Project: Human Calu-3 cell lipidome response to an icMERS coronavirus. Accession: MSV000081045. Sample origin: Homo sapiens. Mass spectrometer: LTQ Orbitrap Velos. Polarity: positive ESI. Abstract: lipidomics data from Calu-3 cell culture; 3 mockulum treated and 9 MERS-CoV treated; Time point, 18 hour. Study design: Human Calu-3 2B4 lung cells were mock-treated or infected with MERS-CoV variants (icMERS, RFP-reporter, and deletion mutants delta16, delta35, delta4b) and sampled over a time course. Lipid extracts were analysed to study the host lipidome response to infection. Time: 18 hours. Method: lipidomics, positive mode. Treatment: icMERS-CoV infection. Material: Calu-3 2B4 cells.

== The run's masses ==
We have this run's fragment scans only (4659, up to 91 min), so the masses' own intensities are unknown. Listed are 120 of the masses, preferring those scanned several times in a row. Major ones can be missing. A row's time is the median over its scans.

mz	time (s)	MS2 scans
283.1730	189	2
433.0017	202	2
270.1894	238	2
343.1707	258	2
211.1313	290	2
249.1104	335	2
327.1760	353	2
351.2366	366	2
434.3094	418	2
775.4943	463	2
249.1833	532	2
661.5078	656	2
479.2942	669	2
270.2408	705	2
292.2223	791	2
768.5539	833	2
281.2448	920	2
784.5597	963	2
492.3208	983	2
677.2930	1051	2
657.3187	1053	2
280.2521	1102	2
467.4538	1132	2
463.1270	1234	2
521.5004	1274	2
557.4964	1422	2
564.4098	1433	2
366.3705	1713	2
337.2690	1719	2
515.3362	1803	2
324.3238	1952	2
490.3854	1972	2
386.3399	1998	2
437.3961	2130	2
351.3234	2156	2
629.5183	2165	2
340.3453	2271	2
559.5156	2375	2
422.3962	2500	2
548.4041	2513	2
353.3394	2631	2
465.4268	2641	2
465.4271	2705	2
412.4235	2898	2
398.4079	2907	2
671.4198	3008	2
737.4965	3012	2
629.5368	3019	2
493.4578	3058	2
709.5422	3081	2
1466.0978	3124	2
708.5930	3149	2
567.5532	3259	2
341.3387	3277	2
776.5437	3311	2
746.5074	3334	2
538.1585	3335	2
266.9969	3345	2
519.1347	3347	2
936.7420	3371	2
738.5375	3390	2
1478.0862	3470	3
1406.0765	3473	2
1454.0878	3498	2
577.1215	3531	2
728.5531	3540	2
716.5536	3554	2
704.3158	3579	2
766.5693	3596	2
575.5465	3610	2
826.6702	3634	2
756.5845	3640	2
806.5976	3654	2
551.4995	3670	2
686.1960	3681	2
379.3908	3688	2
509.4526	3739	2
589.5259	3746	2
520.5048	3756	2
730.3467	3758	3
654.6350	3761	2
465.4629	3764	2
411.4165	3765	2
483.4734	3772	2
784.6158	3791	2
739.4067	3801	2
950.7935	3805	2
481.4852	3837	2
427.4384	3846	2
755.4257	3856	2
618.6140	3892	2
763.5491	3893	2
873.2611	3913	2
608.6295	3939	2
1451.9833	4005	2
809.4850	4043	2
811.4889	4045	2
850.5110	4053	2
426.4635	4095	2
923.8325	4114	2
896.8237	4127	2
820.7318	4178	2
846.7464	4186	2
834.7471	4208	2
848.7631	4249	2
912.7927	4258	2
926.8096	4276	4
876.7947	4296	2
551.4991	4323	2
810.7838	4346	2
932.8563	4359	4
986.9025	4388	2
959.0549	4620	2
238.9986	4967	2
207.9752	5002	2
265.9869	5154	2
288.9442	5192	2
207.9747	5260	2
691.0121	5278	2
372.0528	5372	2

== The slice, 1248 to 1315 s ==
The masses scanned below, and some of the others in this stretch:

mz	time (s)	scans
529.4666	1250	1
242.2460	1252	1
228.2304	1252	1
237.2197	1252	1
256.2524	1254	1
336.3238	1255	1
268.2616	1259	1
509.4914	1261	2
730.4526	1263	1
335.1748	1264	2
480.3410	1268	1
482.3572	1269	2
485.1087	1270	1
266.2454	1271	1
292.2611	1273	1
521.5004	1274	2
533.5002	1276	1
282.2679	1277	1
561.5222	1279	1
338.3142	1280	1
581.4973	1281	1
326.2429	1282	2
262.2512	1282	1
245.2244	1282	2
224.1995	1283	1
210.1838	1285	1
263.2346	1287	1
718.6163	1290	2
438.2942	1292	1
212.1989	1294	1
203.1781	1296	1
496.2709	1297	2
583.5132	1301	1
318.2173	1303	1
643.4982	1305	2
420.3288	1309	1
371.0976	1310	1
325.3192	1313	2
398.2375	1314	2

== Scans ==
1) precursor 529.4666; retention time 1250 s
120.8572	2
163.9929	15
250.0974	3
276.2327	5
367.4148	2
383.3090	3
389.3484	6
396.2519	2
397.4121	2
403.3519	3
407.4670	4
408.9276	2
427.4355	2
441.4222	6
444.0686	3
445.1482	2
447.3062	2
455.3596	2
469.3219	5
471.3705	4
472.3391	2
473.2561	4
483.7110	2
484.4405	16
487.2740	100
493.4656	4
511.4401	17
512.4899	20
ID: Best ion formula, uncertain: C32H62N2NaO2+. This ion alone may not settle the call. Some main peaks are unassigned, so the spectrum may be mixed.

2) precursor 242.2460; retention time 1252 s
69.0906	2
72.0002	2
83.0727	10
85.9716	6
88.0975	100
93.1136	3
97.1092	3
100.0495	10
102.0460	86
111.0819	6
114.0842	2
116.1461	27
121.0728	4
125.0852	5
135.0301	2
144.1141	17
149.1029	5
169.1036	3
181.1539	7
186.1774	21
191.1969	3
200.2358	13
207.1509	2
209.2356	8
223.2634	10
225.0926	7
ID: Best ion formula, uncertain: C15H32NO+. This scan alone may not settle the call. Some main peaks are unassigned, so the spectrum may be mixed.

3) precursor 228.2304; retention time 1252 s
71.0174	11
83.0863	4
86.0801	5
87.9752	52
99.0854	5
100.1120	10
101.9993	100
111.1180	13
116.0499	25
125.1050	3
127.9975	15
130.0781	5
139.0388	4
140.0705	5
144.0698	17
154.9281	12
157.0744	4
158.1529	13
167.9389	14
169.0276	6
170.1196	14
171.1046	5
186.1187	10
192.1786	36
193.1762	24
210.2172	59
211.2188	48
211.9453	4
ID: Best ion formula, uncertain: C14H30NO+. Some main peaks are unassigned, so the spectrum may be mixed.

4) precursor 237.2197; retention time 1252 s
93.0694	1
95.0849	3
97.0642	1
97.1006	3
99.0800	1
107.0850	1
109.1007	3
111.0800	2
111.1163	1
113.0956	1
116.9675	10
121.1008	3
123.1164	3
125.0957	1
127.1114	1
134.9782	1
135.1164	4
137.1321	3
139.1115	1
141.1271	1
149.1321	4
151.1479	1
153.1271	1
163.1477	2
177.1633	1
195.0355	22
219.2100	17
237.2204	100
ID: Ion formula C16H29O+; adduct and structure open. Estimated probability 0.99.

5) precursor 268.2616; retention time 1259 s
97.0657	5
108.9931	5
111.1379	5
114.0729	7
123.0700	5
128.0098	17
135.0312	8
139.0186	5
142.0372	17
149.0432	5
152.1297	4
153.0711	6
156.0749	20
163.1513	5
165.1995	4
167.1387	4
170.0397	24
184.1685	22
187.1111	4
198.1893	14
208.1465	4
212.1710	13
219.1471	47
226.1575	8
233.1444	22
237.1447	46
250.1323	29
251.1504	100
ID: Best ion formula, uncertain: C17H34NO+. Some main peaks are unassigned, so the spectrum may be mixed.

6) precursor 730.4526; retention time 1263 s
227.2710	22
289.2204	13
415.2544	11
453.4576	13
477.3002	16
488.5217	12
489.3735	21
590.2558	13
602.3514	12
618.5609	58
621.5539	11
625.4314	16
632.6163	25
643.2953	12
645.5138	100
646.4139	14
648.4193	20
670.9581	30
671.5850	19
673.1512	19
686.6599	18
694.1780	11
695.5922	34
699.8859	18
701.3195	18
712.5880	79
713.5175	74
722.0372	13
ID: Best ion formula, uncertain: C40H70Cl2NO6+. This ion alone may not settle the call. Some main peaks are unassigned, so the spectrum may be mixed.

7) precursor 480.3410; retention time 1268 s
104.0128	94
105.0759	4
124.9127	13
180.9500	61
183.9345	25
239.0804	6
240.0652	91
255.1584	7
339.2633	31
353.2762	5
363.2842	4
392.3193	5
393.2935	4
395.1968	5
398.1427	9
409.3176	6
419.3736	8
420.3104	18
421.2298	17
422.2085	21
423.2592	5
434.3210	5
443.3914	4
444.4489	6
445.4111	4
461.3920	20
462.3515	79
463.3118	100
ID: Ion formula C24H51NO6P+; adduct and structure open. This scan alone may not settle the call.

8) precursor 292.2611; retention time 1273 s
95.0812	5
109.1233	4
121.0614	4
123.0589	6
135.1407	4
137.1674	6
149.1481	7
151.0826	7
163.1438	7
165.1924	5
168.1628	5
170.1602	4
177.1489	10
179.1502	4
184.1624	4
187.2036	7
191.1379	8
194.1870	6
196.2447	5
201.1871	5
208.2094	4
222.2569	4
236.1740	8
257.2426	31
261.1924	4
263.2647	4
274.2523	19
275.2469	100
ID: Best ion formula, uncertain: C19H34NO+. Some main peaks are unassigned, so the spectrum may be mixed.

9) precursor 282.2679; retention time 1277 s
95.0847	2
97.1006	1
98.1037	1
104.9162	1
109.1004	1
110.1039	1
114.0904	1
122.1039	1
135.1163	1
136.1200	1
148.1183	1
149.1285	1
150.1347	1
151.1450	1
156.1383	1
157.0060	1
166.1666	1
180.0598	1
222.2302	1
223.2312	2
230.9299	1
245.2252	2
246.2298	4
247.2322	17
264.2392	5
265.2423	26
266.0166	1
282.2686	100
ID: Losses from the precursor: NH3 to 265.2423, H2O + NH3 to 247.2322.

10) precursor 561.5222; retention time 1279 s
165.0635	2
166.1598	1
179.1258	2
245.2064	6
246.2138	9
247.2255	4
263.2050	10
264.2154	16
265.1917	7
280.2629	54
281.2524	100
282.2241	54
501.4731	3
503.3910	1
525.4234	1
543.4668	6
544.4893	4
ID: Best ion formula, uncertain: C36H67N2O2+. The selected precursor is its M+2 isotope peak.

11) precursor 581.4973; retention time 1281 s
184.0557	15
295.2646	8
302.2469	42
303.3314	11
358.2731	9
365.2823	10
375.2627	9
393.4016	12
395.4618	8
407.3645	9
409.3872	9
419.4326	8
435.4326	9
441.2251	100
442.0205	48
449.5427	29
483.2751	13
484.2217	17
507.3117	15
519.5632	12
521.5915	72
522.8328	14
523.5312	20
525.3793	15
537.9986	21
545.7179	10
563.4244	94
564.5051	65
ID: Best ion formula, uncertain: C36H66N2NaO2+. This ion alone may not settle the call.

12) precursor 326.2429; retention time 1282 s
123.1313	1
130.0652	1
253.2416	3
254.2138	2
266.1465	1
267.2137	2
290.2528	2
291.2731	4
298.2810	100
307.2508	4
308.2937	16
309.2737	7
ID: Best ion formula, uncertain: C20H33NNaO+. This ion alone may not settle the call. Some main peaks are unassigned, so the spectrum may be mixed.

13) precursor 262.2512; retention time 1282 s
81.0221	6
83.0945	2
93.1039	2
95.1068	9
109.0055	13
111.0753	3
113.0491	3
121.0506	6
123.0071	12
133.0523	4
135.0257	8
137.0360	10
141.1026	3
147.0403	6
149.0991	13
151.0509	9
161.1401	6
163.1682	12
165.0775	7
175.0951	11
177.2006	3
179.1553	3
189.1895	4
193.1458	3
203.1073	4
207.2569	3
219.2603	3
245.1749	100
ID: Best ion formula, uncertain: C18H32N+. This scan alone may not settle the call. Some main peaks are unassigned, so the spectrum may be mixed.

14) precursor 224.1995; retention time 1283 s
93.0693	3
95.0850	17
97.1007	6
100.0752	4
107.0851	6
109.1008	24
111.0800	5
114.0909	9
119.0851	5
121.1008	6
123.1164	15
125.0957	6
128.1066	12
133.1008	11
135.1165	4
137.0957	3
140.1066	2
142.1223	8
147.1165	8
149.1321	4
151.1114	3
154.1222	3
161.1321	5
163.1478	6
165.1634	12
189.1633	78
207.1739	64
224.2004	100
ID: A weak lead: FA 14:2 amide, C14H25NO, [M+H]+. Estimated probability 0.75.

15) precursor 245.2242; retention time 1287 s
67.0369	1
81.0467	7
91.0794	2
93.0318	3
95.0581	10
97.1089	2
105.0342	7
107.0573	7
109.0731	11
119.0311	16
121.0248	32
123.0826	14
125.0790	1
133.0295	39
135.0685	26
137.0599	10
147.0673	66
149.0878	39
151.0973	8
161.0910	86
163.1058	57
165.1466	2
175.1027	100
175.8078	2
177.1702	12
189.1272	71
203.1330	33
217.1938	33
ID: Losses from the precursor: C2H4 to 217.1938.

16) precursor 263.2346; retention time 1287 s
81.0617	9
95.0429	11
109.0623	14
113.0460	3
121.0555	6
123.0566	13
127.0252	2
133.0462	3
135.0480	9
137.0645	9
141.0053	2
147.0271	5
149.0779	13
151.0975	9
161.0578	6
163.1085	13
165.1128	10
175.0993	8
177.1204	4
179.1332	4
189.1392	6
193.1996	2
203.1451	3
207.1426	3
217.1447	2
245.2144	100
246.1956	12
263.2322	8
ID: Ion formula C18H31O+; adduct and structure open. This scan alone may not settle the call. Some main peaks are unassigned, so the spectrum may be mixed.

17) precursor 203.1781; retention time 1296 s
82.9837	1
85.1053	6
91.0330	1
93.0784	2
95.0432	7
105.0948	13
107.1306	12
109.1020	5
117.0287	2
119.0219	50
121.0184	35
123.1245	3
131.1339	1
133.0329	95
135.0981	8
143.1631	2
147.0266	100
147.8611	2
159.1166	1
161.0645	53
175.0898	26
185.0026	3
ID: Ion formula C15H23+; adduct and structure open. This scan alone may not settle the call. Some main peaks are unassigned, so the spectrum may be mixed.

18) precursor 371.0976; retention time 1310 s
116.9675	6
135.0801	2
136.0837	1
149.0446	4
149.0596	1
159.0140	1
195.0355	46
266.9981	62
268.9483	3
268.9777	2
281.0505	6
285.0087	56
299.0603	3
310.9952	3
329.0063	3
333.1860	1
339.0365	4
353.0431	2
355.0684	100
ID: Reads as siloxane background ion. Estimated probability 0.95.

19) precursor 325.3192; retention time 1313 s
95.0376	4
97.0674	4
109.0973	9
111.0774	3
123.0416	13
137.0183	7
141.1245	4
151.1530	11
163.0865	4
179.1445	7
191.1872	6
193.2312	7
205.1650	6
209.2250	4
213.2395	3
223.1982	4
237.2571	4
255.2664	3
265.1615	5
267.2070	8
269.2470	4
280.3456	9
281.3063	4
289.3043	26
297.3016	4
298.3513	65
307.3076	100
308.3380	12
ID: Ion formula C20H41N2O+; adduct and structure open. This scan alone may not settle the call.

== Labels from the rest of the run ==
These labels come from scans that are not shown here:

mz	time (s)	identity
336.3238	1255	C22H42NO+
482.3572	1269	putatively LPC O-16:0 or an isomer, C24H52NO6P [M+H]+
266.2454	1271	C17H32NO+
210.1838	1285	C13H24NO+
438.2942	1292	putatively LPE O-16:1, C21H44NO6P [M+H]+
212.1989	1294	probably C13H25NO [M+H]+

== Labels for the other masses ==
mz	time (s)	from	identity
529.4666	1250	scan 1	tentatively C32H62N2NaO2+ (the spectrum may be mixed)
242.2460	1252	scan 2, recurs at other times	tentatively C15H32NO+ (the spectrum may be mixed) (perhaps background, or a peak's tail)
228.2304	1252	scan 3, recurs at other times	tentatively C14H30NO+ (the spectrum may be mixed) (perhaps background, or a peak's tail)
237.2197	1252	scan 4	C16H29O+
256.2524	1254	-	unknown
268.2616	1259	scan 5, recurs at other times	tentatively C17H34NO+ (the spectrum may be mixed) (perhaps background, or a peak's tail)
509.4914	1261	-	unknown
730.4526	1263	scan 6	tentatively C40H70Cl2NO6+ (the spectrum may be mixed)
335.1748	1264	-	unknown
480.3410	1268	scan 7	probably C24H51NO6P+
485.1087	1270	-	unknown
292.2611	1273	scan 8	tentatively C19H34NO+ (the spectrum may be mixed)
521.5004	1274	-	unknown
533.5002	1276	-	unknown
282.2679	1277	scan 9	unknown
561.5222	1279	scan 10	perhaps an isotope peak of C36H67N2O2+
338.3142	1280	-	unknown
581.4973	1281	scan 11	tentatively C36H66N2NaO2+
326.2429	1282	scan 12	tentatively C20H33NNaO+ (the spectrum may be mixed)
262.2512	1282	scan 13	tentatively C18H32N+ (the spectrum may be mixed)
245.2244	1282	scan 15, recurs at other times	unknown (perhaps background, or a peak's tail)
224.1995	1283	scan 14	tentatively FA 14:2 amide, C14H25NO [M+H]+
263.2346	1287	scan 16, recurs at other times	probably C18H31O+ (the spectrum may be mixed) (perhaps background, or a peak's tail)
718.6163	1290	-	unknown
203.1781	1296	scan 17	probably C15H23+ (the spectrum may be mixed)
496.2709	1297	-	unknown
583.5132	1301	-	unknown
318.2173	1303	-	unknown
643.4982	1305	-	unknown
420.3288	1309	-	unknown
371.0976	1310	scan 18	probably a siloxane background ion
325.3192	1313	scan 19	probably C20H41N2O+
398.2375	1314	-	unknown